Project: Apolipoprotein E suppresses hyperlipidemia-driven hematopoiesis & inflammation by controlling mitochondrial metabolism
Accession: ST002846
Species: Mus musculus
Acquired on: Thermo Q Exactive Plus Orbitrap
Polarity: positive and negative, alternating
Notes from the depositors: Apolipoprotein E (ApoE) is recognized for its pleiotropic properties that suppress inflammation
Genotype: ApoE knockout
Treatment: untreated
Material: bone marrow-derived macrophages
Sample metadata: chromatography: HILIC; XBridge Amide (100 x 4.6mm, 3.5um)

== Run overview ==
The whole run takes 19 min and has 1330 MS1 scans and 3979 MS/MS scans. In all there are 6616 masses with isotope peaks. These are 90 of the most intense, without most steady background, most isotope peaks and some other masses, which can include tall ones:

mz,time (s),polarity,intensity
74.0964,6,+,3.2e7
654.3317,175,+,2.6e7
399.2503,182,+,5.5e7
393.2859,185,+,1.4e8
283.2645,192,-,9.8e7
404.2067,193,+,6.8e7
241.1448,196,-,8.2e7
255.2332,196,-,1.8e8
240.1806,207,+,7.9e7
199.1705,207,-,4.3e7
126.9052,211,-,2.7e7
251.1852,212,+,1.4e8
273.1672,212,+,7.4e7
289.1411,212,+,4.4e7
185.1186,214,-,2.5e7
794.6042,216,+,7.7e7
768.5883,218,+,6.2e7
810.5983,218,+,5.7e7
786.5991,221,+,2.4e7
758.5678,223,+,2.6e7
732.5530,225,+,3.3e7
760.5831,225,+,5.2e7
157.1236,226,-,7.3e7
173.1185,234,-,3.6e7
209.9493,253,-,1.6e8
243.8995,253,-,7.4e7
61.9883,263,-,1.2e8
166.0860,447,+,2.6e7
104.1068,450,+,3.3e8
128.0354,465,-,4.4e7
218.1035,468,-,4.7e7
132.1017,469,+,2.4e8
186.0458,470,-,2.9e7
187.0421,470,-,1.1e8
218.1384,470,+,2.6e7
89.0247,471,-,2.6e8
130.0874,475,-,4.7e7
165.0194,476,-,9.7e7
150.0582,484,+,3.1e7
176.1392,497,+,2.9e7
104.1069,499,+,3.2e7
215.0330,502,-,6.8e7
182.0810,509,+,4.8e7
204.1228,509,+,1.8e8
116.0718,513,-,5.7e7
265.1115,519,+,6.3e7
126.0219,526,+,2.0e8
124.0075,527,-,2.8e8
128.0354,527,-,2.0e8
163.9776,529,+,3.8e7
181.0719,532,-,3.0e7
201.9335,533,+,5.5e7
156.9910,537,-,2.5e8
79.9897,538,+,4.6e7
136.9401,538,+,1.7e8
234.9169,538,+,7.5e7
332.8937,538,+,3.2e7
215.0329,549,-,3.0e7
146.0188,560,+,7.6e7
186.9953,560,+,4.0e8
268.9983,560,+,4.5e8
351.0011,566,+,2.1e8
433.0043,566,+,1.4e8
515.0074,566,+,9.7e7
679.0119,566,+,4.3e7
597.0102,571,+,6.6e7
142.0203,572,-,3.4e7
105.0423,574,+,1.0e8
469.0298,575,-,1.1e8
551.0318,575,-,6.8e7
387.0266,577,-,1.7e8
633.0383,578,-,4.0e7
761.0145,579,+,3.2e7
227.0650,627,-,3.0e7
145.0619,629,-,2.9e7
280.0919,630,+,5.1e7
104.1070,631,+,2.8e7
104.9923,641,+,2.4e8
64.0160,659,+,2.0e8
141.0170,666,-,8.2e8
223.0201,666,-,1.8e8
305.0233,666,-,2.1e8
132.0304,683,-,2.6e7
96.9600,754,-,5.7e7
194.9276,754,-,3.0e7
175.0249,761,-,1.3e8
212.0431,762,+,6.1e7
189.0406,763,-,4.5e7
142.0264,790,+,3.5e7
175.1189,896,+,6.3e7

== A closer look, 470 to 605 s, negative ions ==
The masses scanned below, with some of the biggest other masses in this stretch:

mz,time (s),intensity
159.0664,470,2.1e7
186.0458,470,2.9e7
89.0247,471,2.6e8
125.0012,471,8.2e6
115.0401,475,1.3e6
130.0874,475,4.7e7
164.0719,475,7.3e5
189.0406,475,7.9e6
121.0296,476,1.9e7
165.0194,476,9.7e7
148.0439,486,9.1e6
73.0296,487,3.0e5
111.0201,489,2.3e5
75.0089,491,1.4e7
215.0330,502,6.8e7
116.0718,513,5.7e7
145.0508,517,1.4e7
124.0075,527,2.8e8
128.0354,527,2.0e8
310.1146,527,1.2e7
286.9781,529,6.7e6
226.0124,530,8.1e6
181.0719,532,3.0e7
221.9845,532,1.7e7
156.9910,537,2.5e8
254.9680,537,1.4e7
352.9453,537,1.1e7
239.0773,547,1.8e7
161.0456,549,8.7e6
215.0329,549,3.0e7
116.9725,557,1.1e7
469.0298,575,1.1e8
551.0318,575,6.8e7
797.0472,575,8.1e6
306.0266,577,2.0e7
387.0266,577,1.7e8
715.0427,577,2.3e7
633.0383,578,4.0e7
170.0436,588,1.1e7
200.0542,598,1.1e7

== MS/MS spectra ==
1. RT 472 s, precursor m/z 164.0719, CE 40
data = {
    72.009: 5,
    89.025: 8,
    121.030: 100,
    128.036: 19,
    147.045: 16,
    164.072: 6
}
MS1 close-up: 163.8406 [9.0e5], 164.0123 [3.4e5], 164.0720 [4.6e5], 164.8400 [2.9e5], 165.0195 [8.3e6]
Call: [M-H]- of C9H11NO2, probably Phenylalanine, NC(Cc1ccccc1)C(=O)O. (p = 0.85) The spectrum may be mixed.
Peak assignments:
  m/z 72.009 C2H2NO2- (C7H8 lost)
  m/z 121.030 C7H5O2- (C2H5N lost)
  m/z 147.045 C9H7O2- (NH3 lost)
  m/z 164.072 C9H10NO2- (precursor)
Candidates for C9H11NO2 [M-H]-, with the chance of each:
  Phenylalanine, NC(Cc1ccccc1)C(=O)O, p=0.85
  none of these, p=0.15

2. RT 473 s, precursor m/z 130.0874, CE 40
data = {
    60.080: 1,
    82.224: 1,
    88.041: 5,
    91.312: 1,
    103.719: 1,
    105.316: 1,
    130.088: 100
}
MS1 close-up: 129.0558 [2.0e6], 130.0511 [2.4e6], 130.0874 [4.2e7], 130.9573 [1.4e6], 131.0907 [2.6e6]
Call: Composition C6H12NO2-; not identified further. This scan alone may not settle the call.

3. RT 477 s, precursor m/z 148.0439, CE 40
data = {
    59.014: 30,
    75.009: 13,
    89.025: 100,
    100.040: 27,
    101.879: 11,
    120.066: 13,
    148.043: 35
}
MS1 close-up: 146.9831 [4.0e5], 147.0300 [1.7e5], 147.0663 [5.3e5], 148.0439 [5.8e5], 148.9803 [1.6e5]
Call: Composition C5H10NO2S-; not identified further. Some main peaks are unassigned, so the spectrum may be mixed.

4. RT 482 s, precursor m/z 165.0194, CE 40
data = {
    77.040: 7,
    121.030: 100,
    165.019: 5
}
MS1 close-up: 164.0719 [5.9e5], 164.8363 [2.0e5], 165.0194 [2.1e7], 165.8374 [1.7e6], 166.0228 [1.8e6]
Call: Likely formula C8H6O4 ([M-H]-, ion C8H5O4-). (p = 0.99).
Peak assignments:
  m/z 77.040 C6H5- (C2O4 lost)
  m/z 121.030 C7H5O2- (CO2 lost)
  m/z 165.019 C8H5O4- (precursor)
Candidates for C8H6O4 [M-H]-, with the chance of each:
  Terephthalic acid, O=C(O)c1ccc(C(=O)O)cc1, p=0.41
  none of these, p=0.59

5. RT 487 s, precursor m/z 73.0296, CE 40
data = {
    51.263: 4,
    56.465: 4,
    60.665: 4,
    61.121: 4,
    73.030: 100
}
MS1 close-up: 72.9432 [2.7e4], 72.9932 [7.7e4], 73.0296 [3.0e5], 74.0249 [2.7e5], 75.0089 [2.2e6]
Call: Composition C3H5O2-; not identified further. May be an in-source fragment.

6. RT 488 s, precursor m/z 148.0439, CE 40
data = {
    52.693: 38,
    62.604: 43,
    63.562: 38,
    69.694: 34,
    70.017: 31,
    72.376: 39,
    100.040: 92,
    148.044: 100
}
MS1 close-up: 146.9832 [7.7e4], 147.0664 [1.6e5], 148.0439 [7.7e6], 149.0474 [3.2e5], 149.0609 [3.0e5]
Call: Composition C5H10NO2S-; not identified further. This scan alone may not settle the call. Some main peaks are unassigned, so the spectrum may be mixed.

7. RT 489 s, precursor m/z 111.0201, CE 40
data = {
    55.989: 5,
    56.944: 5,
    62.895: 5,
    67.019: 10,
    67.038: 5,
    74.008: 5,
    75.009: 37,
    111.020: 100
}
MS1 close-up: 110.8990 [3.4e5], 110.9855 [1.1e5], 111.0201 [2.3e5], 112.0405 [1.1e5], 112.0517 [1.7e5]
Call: Best ion formula, uncertain: C4H3N2O2-. The spectrum may be mixed.

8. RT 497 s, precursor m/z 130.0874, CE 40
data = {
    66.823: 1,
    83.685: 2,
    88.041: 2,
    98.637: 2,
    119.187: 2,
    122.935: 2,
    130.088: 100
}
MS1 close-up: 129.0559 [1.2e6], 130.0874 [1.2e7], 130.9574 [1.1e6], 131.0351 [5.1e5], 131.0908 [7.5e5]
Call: Composition C6H12NO2-; not identified further. This scan alone may not settle the call.

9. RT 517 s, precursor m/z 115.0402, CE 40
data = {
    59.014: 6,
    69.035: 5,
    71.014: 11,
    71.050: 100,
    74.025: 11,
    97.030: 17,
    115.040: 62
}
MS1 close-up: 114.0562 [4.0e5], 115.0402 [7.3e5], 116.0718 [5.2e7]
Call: Composition C5H7O3-; not identified further. (p = 1.00).
Peak assignments:
  m/z 59.014 C2H3O2- (C3H4O lost)
  m/z 69.035 C4H5O- (CH2O2 lost)
  m/z 71.014 C3H3O2- (C2H4O lost)
  m/z 71.050 C4H7O- (CO2 lost)
  m/z 97.030 C5H5O2- (H2O lost)
  m/z 115.040 C5H7O3- (precursor)

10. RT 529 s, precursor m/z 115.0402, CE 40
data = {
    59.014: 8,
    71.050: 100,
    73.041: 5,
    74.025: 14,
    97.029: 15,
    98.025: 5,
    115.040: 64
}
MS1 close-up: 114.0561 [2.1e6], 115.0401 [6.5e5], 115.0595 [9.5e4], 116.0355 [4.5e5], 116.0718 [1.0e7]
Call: Composition C5H7O3-; not identified further. (p = 1.00).
Peak assignments:
  m/z 59.014 C2H3O2- (C3H4O lost)
  m/z 71.050 C4H7O- (CO2 lost)
  m/z 97.029 C5H5O2- (H2O lost)
  m/z 115.040 C5H7O3- (precursor)

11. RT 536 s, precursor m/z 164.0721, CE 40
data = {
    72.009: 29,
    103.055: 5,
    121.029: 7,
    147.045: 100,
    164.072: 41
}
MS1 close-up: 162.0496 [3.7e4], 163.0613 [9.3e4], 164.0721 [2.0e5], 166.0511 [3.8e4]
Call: Phenylalanine, NC(Cc1ccccc1)C(=O)O or a close isomer (C9H11NO2, [M-H]-). (p = 0.96).
Peak assignments:
  m/z 72.009 C2H2NO2- (C7H8 lost)
  m/z 103.055 C8H7- (CH3NO2 lost)
  m/z 121.029 C7H5O2- (C2H5N lost)
  m/z 147.045 C9H7O2- (NH3 lost)
  m/z 164.072 C9H10NO2- (precursor)
Candidates for C9H11NO2 [M-H]-, with the chance of each:
  Phenylalanine, NC(Cc1ccccc1)C(=O)O, p=0.48
  none of these, p=0.52

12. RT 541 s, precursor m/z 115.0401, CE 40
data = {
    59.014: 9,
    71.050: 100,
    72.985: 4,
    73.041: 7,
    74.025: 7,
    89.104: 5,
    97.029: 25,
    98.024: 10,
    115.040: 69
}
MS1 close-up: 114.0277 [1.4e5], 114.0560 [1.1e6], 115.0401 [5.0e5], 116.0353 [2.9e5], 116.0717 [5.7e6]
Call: Composition C5H7O3-; not identified further. (p = 1.00).
Peak assignments:
  m/z 59.014 C2H3O2- (C3H4O lost)
  m/z 71.050 C4H7O- (CO2 lost)
  m/z 97.029 C5H5O2- (H2O lost)
  m/z 115.040 C5H7O3- (precursor)

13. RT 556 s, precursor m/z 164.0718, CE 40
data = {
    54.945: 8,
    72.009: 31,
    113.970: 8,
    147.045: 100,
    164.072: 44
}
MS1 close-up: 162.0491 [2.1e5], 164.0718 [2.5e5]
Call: Likely formula C9H11NO2 ([M-H]-, ion C9H10NO2-). (p = 0.98).
Peak assignments:
  m/z 72.009 C2H2NO2- (C7H8 lost)
  m/z 147.045 C9H7O2- (NH3 lost)
  m/z 164.072 C9H10NO2- (precursor)
Candidates for C9H11NO2 [M-H]-, with the chance of each:
  Phenylalanine, NC(Cc1ccccc1)C(=O)O, p=0.41
  none of these, p=0.59

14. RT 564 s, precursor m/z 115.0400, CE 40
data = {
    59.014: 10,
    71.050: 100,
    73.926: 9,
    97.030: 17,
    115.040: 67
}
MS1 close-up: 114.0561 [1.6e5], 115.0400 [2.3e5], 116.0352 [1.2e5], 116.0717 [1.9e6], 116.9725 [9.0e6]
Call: Composition C5H7O3-; not identified further. This scan alone may not settle the call. (p = 0.97).
Peak assignments:
  m/z 59.014 C2H3O2- (C3H4O lost)
  m/z 71.050 C4H7O- (CO2 lost)
  m/z 97.030 C5H5O2- (H2O lost)
  m/z 115.040 C5H7O3- (precursor)

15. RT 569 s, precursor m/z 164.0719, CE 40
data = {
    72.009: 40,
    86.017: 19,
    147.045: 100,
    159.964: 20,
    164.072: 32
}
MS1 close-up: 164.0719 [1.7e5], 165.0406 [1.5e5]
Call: Likely formula C9H11NO2 ([M-H]-, ion C9H10NO2-). (p = 0.98).
Peak assignments:
  m/z 72.009 C2H2NO2- (C7H8 lost)
  m/z 147.045 C9H7O2- (NH3 lost)
  m/z 164.072 C9H10NO2- (precursor)
Candidates for C9H11NO2 [M-H]-, with the chance of each:
  Phenylalanine, NC(Cc1ccccc1)C(=O)O, p=0.41
  none of these, p=0.59

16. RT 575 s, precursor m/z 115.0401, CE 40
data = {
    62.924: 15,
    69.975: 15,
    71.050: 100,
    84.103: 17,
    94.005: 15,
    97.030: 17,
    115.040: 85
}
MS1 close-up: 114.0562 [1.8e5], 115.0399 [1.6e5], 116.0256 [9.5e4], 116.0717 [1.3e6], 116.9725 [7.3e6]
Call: Composition C5H7O3-; not identified further. This scan alone may not settle the call. (p = 0.98).
Peak assignments:
  m/z 71.050 C4H7O- (CO2 lost)
  m/z 97.030 C5H5O2- (H2O lost)
  m/z 115.040 C5H7O3- (precursor)

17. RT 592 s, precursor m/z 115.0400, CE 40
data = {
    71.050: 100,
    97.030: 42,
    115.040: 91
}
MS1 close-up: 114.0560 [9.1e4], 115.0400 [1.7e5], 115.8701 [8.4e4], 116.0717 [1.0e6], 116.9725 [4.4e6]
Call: Best ion formula, uncertain: C5H7O3-. (p = 0.72).
Peak assignments:
  m/z 71.050 C4H7O- (CO2 lost)
  m/z 97.030 C5H5O2- (H2O lost)
  m/z 115.040 C5H7O3- (precursor)

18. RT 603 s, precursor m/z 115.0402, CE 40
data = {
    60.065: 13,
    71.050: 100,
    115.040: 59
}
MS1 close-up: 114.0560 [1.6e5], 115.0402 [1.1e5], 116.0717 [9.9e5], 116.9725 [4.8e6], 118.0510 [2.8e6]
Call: Composition C5H7O3-; not identified further. This scan alone may not settle the call. (p = 0.98).
Peak assignments:
  m/z 71.050 C4H7O- (CO2 lost)
  m/z 115.040 C5H7O3- (precursor)

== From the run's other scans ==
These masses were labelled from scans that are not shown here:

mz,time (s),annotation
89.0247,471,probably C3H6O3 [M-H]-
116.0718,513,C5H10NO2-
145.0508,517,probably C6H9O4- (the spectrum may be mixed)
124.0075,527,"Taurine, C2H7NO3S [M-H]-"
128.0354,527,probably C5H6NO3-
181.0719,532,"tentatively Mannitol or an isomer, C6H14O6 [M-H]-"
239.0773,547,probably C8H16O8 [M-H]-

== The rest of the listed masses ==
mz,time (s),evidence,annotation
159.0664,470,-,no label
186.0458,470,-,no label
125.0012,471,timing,probably [M+Cl]- of the molecule that gives 89.0247 (C3H6O3)
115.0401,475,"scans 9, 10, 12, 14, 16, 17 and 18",C5H7O3-
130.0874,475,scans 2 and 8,probably C6H12NO2-
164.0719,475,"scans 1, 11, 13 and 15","likely Phenylalanine, C9H11NO2 [M-H]- (the spectrum may be mixed)"
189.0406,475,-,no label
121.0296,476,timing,probably an in-source fragment of the molecule that gives 165.0194 (C8H6O4)
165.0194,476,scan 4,probably C8H6O4 [M-H]-
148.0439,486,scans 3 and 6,probably C5H10NO2S- (the spectrum may be mixed)
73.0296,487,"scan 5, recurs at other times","probably C3H5O2- (perhaps background, or a peak's tail)"
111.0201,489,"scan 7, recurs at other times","tentatively C4H3N2O2- (the spectrum may be mixed) (perhaps background, or a peak's tail)"
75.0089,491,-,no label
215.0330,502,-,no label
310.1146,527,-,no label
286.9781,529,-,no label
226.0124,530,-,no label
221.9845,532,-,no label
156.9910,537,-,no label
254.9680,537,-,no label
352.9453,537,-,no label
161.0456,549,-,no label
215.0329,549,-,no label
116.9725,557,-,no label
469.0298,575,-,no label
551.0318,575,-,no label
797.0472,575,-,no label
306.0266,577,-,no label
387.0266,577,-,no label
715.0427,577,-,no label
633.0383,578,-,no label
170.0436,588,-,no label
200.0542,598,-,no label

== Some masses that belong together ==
- At 471 s, 2 masses probably come from one molecule, C3H6O3: 89.0247 [M-H]- and 125.0012 [M+Cl]-.
- At 476 s, 2 masses probably come from one molecule, C8H6O4: 165.0194 [M-H]- and 121.0296 fragment.